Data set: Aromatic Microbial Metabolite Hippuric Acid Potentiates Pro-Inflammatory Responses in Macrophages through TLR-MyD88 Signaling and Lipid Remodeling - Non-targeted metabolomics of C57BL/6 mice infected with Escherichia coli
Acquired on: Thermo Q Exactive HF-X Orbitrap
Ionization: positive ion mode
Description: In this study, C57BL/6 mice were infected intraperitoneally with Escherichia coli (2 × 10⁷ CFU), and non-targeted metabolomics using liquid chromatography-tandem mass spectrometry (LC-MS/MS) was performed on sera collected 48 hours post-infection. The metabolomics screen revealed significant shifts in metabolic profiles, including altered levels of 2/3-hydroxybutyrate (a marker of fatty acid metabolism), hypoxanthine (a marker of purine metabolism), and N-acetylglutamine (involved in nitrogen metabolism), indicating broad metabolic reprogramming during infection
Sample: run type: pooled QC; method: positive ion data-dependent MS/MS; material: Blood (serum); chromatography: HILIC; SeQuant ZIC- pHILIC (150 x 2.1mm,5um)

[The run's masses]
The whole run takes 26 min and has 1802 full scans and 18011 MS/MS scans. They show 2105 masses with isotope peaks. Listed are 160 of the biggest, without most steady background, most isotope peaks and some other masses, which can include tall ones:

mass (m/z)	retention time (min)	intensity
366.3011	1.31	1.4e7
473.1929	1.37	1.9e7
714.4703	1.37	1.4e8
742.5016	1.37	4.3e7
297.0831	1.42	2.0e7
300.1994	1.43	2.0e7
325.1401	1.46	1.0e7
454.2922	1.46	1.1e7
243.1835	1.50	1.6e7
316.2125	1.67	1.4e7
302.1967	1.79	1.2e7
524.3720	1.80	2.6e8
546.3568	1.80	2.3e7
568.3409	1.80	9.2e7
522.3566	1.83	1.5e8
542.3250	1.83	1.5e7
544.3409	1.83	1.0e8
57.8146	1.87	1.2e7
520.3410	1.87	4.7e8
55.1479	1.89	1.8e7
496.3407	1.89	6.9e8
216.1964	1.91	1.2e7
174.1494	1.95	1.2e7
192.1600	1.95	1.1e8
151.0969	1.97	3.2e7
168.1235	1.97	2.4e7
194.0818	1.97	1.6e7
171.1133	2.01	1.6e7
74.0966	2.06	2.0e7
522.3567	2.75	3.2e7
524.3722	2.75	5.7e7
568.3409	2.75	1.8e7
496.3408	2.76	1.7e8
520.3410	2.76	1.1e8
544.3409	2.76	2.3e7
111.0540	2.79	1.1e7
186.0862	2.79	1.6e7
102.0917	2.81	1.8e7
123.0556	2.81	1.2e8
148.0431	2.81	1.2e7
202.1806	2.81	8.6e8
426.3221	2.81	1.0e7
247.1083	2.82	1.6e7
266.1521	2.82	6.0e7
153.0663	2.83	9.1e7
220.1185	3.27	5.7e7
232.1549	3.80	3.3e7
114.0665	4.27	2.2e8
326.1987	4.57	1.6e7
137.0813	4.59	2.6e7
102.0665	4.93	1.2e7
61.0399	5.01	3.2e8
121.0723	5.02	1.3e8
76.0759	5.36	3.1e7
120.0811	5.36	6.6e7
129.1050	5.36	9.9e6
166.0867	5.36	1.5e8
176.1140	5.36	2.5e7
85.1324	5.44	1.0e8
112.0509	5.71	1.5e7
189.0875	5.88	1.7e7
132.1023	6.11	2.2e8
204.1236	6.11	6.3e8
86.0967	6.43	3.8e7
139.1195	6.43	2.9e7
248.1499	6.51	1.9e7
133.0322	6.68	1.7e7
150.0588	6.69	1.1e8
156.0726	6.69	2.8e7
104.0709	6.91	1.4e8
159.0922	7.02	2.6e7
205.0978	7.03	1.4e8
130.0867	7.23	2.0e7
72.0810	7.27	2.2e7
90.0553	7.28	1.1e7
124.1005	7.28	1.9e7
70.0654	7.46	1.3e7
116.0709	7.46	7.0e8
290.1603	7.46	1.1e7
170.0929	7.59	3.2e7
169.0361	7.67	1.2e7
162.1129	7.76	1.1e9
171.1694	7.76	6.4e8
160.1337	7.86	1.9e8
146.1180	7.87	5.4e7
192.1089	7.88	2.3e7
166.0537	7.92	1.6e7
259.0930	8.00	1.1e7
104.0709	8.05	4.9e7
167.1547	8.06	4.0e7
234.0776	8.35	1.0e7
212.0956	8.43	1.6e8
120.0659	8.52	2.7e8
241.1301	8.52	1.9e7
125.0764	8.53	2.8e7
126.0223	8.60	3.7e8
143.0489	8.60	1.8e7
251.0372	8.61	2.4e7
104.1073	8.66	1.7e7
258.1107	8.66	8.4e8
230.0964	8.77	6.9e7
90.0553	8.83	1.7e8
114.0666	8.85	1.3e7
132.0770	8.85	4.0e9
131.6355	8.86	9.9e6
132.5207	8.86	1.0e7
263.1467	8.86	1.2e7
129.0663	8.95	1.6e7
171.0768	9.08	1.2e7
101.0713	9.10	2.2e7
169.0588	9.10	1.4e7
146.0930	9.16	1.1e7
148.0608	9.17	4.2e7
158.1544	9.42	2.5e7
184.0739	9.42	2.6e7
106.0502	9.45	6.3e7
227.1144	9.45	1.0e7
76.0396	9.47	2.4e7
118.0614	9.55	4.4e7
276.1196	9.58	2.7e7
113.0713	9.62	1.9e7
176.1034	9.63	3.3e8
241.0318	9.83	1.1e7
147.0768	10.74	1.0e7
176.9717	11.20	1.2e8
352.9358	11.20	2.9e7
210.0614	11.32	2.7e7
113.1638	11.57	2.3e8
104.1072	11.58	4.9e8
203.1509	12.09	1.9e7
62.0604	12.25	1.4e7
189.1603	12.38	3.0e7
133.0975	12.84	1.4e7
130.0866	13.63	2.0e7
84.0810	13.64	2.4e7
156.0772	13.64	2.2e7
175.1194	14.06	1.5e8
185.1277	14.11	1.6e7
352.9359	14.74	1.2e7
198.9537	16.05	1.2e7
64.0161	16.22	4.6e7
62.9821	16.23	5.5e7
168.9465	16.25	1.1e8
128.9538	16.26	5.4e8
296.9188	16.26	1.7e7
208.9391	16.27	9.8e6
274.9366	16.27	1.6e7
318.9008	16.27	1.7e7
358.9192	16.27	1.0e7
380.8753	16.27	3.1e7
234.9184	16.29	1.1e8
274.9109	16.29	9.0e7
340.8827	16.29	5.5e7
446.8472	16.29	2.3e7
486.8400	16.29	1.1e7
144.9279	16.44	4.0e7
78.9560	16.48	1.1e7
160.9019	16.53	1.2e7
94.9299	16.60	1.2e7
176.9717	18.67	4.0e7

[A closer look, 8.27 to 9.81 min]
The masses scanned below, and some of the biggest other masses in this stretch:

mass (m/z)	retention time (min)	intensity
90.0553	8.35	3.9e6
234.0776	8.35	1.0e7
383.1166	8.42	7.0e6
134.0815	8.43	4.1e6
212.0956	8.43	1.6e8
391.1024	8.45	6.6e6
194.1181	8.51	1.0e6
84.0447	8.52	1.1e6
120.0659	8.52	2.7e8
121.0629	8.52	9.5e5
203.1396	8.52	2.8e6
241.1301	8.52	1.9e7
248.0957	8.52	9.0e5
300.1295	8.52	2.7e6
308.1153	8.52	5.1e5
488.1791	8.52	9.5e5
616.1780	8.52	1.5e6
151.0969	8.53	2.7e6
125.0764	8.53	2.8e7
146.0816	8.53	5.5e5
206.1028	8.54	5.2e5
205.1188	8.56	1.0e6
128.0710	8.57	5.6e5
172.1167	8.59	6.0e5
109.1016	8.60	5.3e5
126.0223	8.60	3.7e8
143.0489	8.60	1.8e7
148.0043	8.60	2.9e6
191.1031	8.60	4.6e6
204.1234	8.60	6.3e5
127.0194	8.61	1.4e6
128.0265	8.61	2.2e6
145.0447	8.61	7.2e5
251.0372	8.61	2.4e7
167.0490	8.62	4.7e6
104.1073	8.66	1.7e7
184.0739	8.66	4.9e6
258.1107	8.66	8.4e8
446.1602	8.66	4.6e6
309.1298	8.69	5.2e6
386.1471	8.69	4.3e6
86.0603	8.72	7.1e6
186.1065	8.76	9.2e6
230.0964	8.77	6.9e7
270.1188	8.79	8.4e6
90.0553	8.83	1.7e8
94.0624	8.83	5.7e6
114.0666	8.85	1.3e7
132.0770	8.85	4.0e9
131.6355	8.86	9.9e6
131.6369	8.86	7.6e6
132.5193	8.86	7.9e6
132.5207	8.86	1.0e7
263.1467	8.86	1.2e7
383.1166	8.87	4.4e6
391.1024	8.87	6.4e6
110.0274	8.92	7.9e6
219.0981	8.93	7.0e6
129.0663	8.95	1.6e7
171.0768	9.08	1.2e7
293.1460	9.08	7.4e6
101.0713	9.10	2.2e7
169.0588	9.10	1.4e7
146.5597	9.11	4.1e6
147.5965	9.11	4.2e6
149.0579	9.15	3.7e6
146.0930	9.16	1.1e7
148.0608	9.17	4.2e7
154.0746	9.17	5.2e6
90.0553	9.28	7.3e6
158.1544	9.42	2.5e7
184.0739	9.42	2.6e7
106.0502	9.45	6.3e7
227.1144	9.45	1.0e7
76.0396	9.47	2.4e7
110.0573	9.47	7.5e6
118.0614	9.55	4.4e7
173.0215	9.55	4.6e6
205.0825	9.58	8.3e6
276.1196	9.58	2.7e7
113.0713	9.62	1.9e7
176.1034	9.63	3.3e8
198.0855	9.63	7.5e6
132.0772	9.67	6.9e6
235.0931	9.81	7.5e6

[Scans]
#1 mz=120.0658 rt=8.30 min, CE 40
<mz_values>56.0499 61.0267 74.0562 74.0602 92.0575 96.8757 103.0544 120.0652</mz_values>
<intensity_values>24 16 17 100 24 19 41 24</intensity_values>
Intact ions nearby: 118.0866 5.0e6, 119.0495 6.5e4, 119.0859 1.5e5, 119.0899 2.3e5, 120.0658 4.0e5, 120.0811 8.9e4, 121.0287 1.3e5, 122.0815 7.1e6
Likely formula C4H9NO3 ([M+H]+, ion C4H10NO3+). (p = 0.87).
Peak assignments:
  120.0652 C4H10NO3+ precursor
  74.0602 C3H8NO+
  56.0499 C3H6N+
Ranked candidates for C4H9NO3 [M+H]+:
  N-Methylserine, CNC(CO)C(=O)O 0.16
  threonine, CC(O)C(N)C(=O)O 0.09
  none of these 0.75

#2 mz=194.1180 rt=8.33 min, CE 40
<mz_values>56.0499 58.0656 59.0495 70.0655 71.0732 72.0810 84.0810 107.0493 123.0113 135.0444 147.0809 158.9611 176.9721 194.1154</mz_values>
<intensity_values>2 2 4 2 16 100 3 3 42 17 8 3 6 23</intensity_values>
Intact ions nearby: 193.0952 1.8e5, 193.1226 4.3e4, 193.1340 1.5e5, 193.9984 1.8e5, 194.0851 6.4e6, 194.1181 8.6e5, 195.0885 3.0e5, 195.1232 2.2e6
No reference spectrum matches. No confident formula. By mass alone: 72.0810 C4H10N+. The spectrum may be mixed.

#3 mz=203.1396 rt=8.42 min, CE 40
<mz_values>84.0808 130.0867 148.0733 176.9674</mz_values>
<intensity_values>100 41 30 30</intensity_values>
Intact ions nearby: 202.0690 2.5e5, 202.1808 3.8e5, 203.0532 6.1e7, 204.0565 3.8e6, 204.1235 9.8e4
Ion formula C9H19N2O3+; adduct and structure open. (p = 0.94).
Peak assignments:
  130.0867 C6H12NO2+
  84.0808 C5H10N+
Ranked candidates for C9H18N2O3 [M+H]+:
  N6-Propionyl-lysine, CCC(=O)NCCCCC(N)C(=O)O 0.26
  N(6)-acetonyllysine, CC(=O)CNCCCCC(N)C(=O)O 0.05
  none of these 0.69

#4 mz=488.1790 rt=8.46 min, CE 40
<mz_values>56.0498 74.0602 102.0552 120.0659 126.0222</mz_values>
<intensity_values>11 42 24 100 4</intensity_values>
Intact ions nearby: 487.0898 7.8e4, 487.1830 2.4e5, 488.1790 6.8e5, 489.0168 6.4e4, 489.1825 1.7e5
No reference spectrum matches. Formula candidates: C21H30NO12+ 0.26. By mass alone: 120.0659 C4H10NO3+, 102.0552 C4H8NO2+, 74.0602 C3H8NO+, 56.0498 C3H6N+.

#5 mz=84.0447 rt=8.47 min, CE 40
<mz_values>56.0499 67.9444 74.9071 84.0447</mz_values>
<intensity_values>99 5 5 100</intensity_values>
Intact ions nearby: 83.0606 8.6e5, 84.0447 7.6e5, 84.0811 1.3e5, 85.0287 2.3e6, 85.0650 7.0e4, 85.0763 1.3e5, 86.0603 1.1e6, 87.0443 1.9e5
Ion formula C4H6NO+; adduct and structure open. Possibly formed in the source. (p = 0.97).
Peak assignments:
  84.0447 C4H6NO+ precursor
  56.0499 C3H6N+

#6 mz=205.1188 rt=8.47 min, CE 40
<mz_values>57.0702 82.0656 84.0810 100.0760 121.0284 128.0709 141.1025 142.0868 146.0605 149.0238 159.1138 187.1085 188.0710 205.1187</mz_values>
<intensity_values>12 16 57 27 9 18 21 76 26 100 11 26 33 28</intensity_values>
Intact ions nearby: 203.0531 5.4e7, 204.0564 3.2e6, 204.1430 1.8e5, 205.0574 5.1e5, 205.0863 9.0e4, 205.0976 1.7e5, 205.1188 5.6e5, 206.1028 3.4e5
Likely formula C8H16N2O4 ([M+H]+, ion C8H17N2O4+). (p = 0.98) The spectrum may be mixed.
Peak assignments:
  205.1187 C8H17N2O4+ precursor
  187.1085 C8H15N2O3+
  159.1138 C7H15N2O2+
  142.0868 C7H12NO2+
  141.1025 C7H13N2O+
  128.0709 C6H10NO2+
  100.0760 C5H10NO+
  84.0810 C5H10N+
  82.0656 C5H8N+
  57.0702 C4H9+
Ranked candidates for C8H16N2O4 [M+H]+:
  N(6)-acetyl-N(6)-hydroxy-lysine, CC(=O)N(O)CCCCC(N)C(=O)O 0.15
  none of these 0.85

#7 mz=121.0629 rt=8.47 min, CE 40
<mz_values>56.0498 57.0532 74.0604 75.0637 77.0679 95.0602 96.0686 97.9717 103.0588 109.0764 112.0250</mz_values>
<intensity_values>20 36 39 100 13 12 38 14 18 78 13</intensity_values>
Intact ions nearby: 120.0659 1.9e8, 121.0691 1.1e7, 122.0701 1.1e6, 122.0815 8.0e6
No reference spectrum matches. No confident formula. By mass alone: 74.0604 C3H8NO+, 56.0498 C3H6N+. The spectrum may be mixed.

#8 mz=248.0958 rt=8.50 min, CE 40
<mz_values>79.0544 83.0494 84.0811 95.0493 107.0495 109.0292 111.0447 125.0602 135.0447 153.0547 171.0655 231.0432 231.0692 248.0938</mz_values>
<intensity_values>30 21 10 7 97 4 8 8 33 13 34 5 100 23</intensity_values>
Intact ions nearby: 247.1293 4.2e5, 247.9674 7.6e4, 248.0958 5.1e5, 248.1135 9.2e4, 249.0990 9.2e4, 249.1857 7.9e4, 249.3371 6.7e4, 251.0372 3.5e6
Ion formula C10H18NO4S+; adduct and structure open. (p = 0.99).
Peak assignments:
  248.0938 C10H18NO4S+ precursor
  231.0692 C10H15O4S+
  171.0655 C8H11O4+
  153.0547 C8H9O3+
  135.0447 C8H7O2+
  125.0602 C7H9O2+
  111.0447 C6H7O2+
  109.0292 C6H5O2+
  107.0495 C7H7O+
  95.0493 C6H7O+
  83.0494 C5H7O+
  79.0544 C6H7+

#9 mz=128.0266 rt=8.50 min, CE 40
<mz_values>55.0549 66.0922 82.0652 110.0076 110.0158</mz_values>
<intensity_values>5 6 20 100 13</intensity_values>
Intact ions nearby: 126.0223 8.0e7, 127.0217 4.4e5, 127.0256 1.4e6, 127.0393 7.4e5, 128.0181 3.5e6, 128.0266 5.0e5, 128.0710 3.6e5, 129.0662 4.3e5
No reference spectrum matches. No confident formula. The spectrum may be mixed.

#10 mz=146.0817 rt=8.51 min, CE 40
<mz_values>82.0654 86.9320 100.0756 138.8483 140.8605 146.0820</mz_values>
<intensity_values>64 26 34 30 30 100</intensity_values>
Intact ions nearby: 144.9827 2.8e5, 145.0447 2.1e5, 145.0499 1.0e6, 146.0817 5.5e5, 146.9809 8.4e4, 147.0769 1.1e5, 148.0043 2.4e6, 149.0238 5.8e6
Ion formula C6H12NO3+; adduct and structure open. (p = 0.99).
Peak assignments:
  146.0820 C6H12NO3+ precursor
  100.0756 C5H10NO+
  82.0654 C5H8N+
Ranked candidates for C6H11NO3 [M+H]+:
  O=C(O)C1CCC(O)CN1 0.26
  CN1CC(O)CC1C(=O)O 0.06
  1-amino-3-hydroxy-2-methylcyclobutane-1-carboxylic acid, CC1C(O)CC1(N)C(=O)O 0.04
  none of these 0.64

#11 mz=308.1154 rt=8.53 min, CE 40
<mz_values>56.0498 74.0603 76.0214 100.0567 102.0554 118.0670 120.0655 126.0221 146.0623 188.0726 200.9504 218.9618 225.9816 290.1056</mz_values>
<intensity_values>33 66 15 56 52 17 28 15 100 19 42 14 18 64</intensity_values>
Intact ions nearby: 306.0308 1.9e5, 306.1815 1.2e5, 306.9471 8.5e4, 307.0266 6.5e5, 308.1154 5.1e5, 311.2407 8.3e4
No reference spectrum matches. No confident formula. Precursor loses H2O to 290.1056, C6H10O5 to 146.0623. By mass alone: 120.0655 C4H10NO3+, 102.0554 C4H8NO2+, 74.0603 C3H8NO+, 56.0498 C3H6N+.

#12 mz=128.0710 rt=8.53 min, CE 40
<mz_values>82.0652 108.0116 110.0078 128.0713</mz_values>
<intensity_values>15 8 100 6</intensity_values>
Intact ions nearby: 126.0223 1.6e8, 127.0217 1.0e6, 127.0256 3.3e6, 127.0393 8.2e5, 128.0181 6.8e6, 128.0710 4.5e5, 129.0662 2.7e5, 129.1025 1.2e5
Best ion formula, uncertain: C6H10NO2+. Possibly formed in the source. The spectrum may be mixed.

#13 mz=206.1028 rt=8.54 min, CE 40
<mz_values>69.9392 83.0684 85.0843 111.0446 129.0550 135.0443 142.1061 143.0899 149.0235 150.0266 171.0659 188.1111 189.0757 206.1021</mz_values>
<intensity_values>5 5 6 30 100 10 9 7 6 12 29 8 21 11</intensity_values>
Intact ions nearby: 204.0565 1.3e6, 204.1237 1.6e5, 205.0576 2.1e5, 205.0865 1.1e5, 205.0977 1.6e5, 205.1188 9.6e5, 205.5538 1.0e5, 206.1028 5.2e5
Ion formula C8H16NO5+; adduct and structure open. (p = 1.00).
Peak assignments:
  206.1021 C8H16NO5+ precursor
  189.0757 C8H13O5+
  171.0659 C8H11O4+
  135.0443 C8H7O2+
  129.0550 C6H9O3+
  111.0446 C6H7O2+

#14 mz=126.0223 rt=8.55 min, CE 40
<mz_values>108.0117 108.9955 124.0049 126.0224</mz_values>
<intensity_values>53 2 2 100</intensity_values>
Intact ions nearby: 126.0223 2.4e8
Ion formula C2H8NO3S+; adduct and structure open. (p = 1.00). Likely class: Organic sulfonic acids and derivatives. Possibly formed in the source.
Peak assignments:
  126.0224 C2H8NO3S+ precursor
  108.9955 C2H5O3S+
  108.0117 C2H6NO2S+

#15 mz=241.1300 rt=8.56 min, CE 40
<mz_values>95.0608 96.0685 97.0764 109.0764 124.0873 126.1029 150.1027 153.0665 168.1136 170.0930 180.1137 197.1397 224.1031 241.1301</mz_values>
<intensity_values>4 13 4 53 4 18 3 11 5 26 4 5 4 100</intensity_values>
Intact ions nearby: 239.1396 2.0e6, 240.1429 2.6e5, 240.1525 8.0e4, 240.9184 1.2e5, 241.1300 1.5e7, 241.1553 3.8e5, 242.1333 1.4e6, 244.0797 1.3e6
Level 2: Anserine | C10H16N4O3 | [M+H]+ | Cn1cncc1CC(N=C(O)CCN)C(=O)O.
Peak assignments:
  241.1301 C10H17N4O3+ precursor
  224.1031 C10H14N3O3+
  197.1397 C9H17N4O+
  180.1137 C9H14N3O+
  170.0930 C7H12N3O2+
  168.1136 C8H14N3O+
  153.0665 C7H9N2O2+ (piece *C(Cc1cncn1C)C(=O)O)
  150.1027 C8H12N3+
  126.1029 C6H12N3+
  124.0873 C6H10N3+
  109.0764 C6H9N2+
  97.0764 C5H9N2+ (piece *Cc1cncn1C)
  95.0608 C5H7N2+ (piece *Cc1cncn1C)

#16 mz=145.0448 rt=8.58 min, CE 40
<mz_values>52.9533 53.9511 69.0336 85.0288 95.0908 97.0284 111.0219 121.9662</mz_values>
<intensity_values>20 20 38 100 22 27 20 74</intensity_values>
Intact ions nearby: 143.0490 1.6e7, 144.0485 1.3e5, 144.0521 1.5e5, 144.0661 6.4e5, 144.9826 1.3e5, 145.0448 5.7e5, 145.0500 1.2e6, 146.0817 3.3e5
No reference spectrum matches. No confident formula. By mass alone: 69.0336 C4H5O+. The spectrum may be mixed.

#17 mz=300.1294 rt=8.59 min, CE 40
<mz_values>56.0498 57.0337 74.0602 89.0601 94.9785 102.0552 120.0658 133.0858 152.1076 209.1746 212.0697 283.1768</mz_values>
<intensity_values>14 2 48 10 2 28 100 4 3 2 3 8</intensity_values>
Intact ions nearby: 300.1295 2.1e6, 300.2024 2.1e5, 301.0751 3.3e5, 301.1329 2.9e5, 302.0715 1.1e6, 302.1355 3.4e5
Level 4: C10H22NO9+.
Peak assignments:
  89.0601 C4H9O2+

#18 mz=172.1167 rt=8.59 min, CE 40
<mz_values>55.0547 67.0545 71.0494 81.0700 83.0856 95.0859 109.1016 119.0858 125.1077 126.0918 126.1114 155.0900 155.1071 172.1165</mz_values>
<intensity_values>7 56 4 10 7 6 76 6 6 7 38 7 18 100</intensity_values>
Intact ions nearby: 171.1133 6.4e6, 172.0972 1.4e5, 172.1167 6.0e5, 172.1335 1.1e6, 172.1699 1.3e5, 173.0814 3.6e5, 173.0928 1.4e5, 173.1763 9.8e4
Best ion formula, uncertain: C9H18NS+. (p = 0.80) The spectrum may be mixed.
Peak assignments:
  172.1165 C9H18NS+ precursor
  155.0900 C9H15S+
  109.1016 C8H13+
  95.0859 C7H11+
  83.0856 C6H11+
  81.0700 C6H9+
  67.0545 C5H7+
  55.0547 C4H7+

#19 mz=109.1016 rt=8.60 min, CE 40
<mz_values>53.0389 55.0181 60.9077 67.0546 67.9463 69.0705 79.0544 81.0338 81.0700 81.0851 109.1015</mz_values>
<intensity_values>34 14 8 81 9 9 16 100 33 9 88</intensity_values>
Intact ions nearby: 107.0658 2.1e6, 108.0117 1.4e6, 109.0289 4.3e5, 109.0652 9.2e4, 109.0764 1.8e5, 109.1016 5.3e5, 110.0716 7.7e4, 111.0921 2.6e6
Ion formula C8H13+; adduct and structure open. (p = 1.00) The spectrum may be mixed.
Peak assignments:
  109.1015 C8H13+ precursor
  81.0700 C6H9+
  79.0544 C6H7+
  69.0705 C5H9+
  67.0546 C5H7+
  53.0389 C4H5+

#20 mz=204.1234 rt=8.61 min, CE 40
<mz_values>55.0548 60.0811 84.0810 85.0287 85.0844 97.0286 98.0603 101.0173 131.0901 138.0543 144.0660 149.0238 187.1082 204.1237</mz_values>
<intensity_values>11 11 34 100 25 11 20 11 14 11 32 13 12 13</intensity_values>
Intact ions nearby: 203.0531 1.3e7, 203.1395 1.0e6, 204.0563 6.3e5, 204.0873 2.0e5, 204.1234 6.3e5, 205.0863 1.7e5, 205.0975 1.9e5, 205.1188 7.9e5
Ion formula C9H18NO4+; adduct and structure open. (p = 0.99).
Peak assignments:
  204.1237 C9H18NO4+ precursor
  144.0660 C6H10NO3+
  98.0603 C5H8NO+
  97.0286 C5H5O2+
  85.0287 C4H5O2+
  84.0810 C5H10N+
  60.0811 C3H10N+
  55.0548 C4H7+

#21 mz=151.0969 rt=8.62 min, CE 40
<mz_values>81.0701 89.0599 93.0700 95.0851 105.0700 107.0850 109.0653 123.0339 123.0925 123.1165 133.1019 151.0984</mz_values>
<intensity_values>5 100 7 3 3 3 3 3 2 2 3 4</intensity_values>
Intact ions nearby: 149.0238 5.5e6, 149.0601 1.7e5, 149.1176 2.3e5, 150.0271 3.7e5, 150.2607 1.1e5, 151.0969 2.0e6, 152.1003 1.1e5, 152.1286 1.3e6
Likely formula C6H14O4 ([M+H]+, ion C6H15O4+). (p = 0.99).
Peak assignments:
  151.0984 C6H15O4+ precursor
  89.0599 C4H9O2+
Ranked candidates for C6H14O4 [M+H]+:
  Triethylene glycol, OCCOCCOCCO 0.51
  none of these 0.49

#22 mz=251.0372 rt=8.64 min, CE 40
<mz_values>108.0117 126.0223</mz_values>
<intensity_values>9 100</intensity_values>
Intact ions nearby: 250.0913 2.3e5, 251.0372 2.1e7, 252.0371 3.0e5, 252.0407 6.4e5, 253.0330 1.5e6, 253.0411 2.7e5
Ion formula C4H15N2O6S2+; adduct and structure open. (p = 0.96).
Peak assignments:
  126.0223 C2H8NO3S+
  108.0117 C2H6NO2S+

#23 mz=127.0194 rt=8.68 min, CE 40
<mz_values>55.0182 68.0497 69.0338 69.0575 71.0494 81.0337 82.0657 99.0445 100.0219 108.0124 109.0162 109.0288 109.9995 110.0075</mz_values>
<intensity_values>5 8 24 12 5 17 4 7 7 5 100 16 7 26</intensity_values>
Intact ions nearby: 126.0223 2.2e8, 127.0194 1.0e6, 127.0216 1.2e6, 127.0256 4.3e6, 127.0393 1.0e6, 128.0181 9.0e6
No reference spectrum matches. No confident formula. By mass alone: 81.0337 C5H5O+. The spectrum may be mixed.

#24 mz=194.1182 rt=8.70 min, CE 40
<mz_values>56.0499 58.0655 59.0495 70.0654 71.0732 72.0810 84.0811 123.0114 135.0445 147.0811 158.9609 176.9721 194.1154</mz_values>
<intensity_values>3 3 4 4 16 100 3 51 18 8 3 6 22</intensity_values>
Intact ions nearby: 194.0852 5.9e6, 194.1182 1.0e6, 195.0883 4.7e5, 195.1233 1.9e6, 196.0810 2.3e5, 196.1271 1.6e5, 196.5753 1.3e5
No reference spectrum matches. No confident formula. By mass alone: 72.0810 C4H10N+. The spectrum may be mixed.

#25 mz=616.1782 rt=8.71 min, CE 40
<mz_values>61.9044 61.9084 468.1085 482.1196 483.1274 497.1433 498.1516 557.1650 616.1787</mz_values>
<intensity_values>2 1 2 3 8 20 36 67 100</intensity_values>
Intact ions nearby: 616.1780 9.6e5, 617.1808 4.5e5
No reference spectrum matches. Formula candidates: C28H30N3O13+ 0.09.

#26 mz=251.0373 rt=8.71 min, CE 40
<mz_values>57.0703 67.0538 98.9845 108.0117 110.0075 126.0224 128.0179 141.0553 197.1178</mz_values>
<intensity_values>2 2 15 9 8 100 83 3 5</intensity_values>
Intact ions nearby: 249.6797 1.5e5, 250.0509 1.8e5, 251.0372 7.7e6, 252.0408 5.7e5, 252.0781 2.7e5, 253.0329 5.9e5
Ion formula C4H15N2O6S2+; adduct and structure open. (p = 0.99).
Peak assignments:
  126.0224 C2H8NO3S+
  108.0117 C2H6NO2S+

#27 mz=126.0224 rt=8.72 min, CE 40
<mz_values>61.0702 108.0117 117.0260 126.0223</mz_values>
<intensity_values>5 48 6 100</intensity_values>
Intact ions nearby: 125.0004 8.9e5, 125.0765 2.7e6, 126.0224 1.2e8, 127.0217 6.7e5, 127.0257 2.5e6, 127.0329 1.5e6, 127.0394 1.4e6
Ion formula C2H8NO3S+; adduct and structure open. Possibly formed in the source. (p = 1.00).
Peak assignments:
  126.0223 C2H8NO3S+ precursor
  108.0117 C2H6NO2S+

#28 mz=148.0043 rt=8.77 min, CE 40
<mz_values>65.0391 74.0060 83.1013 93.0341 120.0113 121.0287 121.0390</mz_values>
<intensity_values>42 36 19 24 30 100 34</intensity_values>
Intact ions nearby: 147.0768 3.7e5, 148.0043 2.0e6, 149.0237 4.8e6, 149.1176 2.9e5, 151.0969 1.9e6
Ion formula C2H7NNaO3S+; adduct and structure open. This ion alone may not settle the call. Some main peaks are unassigned, so the spectrum may be mixed.

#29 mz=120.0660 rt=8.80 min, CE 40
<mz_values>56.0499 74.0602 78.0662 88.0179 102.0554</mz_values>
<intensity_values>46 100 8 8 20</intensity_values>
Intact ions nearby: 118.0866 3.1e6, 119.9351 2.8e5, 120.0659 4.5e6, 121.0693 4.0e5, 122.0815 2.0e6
Likely formula C4H9NO3 ([M+H]+, ion C4H10NO3+). (p = 1.00).
Peak assignments:
  102.0554 C4H8NO2+
  74.0602 C3H8NO+
  56.0499 C3H6N+
Ranked candidates for C4H9NO3 [M+H]+:
  threonine, CC(O)C(N)C(=O)O 0.16
  none of these 0.84

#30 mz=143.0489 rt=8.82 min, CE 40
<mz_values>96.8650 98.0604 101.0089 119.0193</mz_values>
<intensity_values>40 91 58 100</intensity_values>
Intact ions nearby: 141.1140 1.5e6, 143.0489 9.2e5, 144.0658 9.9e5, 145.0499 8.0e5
Ion formula C2H11N2O3S+; adduct and structure open. This ion alone may not settle the call. Some main peaks are unassigned, so the spectrum may be mixed.

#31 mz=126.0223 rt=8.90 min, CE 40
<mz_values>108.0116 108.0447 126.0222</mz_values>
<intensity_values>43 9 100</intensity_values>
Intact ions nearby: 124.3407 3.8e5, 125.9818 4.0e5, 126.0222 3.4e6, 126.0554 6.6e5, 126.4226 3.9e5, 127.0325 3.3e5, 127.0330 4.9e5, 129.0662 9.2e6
Likely Taurine, NCCS(=O)(=O)O or a close isomer (C2H7NO3S, [M+H]+). (p = 0.81).
Peak assignments:
  126.0222 C2H8NO3S+ precursor
  108.0116 C2H6NO2S+
Ranked candidates for C2H7NO3S [M+H]+:
  Taurine, NCCS(=O)(=O)O 0.45
  none of these 0.55

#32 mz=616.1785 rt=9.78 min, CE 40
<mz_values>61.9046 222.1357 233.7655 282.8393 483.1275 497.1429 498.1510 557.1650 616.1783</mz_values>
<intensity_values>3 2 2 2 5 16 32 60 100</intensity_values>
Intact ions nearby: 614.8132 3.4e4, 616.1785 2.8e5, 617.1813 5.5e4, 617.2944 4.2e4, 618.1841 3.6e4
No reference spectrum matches. Formula candidates: C28H30N3O13+ 0.41.

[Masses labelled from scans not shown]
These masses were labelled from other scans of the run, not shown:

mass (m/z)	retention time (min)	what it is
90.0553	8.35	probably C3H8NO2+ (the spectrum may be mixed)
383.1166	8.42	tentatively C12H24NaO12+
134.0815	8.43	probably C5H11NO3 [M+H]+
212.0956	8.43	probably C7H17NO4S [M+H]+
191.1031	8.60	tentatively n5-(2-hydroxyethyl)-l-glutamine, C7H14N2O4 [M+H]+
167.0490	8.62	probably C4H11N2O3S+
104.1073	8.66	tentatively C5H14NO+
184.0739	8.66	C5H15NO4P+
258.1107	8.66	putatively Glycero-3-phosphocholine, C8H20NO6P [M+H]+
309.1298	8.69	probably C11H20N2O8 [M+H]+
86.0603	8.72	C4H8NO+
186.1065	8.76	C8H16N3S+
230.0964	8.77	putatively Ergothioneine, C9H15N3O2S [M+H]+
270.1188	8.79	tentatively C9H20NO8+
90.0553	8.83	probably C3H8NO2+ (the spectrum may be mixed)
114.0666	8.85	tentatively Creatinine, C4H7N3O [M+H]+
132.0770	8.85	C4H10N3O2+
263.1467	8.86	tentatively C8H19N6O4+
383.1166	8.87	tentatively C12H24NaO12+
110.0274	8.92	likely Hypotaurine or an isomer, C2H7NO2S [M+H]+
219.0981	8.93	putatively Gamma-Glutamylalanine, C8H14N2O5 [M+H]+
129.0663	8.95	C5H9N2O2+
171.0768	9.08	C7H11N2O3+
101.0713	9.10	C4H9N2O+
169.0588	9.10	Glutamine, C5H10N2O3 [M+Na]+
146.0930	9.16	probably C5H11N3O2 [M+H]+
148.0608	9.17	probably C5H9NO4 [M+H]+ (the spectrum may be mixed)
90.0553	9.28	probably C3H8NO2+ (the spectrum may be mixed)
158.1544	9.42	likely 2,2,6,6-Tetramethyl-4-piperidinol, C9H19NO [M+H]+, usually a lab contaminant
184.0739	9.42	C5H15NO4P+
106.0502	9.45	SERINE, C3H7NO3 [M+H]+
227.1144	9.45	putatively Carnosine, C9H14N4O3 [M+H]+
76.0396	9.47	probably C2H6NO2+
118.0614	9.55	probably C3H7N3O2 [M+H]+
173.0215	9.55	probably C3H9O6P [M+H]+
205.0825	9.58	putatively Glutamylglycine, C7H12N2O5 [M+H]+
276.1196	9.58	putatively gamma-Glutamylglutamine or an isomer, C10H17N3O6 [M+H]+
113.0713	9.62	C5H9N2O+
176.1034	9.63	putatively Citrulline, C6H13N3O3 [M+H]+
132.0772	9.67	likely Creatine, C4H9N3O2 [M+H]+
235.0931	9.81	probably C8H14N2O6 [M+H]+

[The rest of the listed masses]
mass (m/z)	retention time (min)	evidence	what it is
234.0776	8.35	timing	probably [M+Na]+ of the molecule that gives 212.0956 (C7H17NO4S)
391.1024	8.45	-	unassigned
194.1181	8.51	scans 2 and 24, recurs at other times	unassigned (perhaps background, or a peak's tail)
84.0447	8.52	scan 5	C4H6NO+
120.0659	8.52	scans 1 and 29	probably C4H9NO3 [M+H]+
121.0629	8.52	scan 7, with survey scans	probably an isotope peak of 120.0659
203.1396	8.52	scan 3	C9H19N2O3+
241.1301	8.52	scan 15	putatively Anserine, C10H16N4O3 [M+H]+
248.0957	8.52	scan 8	C10H18NO4S+
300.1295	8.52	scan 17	C10H22NO9+
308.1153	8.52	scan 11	unassigned
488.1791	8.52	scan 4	unassigned
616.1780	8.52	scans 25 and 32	unassigned
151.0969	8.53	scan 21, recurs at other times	probably C6H14O4 [M+H]+ (perhaps background, or a peak's tail)
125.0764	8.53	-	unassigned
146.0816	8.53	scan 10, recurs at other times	C6H12NO3+ (perhaps background, or a peak's tail)
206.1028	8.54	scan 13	C8H16NO5+
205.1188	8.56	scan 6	probably C8H16N2O4 [M+H]+ (the spectrum may be mixed)
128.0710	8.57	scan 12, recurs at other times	tentatively C6H10NO2+ (the spectrum may be mixed) (perhaps background, or a peak's tail)
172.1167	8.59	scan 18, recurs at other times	tentatively C9H18NS+ (the spectrum may be mixed) (perhaps background, or a peak's tail)
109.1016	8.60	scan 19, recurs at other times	C8H13+ (the spectrum may be mixed) (perhaps background, or a peak's tail)
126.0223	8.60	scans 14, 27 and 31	likely Taurine or an isomer, C2H7NO3S [M+H]+
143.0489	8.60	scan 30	probably C2H11N2O3S+ (the spectrum may be mixed)
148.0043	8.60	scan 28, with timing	probably [M+Na]+ of the molecule that gives 126.0223 (likely Taurine or an isomer)
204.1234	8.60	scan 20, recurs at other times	C9H18NO4+ (perhaps background, or a peak's tail)
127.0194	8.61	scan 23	unassigned
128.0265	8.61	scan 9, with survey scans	probably an isotope peak of 126.0223
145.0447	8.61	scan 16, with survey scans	probably an isotope peak of 143.0489
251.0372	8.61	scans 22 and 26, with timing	probably [2M+H]+ of the molecule that gives 126.0223 (likely Taurine or an isomer)
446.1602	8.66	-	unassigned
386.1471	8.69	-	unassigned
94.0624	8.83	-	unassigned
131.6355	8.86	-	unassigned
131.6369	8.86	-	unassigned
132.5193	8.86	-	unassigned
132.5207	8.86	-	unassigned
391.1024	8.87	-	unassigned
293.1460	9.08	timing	probably [2M+H]+ of the molecule that gives 169.0588 (Glutamine)
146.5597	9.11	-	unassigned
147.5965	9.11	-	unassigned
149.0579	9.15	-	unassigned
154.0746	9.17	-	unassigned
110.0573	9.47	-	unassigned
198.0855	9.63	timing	probably [M+Na]+ of the molecule that gives 176.1034 (putatively Citrulline)

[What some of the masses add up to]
- At 8.43 min, 2 masses probably come from one molecule, C7H17NO4S: 212.0956 [M+H]+ and 234.0776 [M+Na]+.
- At 8.60 min, 3 masses probably come from one molecule, likely Taurine or an isomer (C2H7NO3S): 126.0223 [M+H]+, 148.0043 [M+Na]+ and 251.0372 [2M+H]+.
- At 9.10 min, 2 masses probably come from one molecule, Glutamine (C5H10N2O3): 169.0588 [M+Na]+ and 293.1460 [2M+H]+.
- At 9.63 min, 2 masses probably come from one molecule, putatively Citrulline (C6H13N3O3): 176.1034 [M+H]+ and 198.0855 [M+Na]+.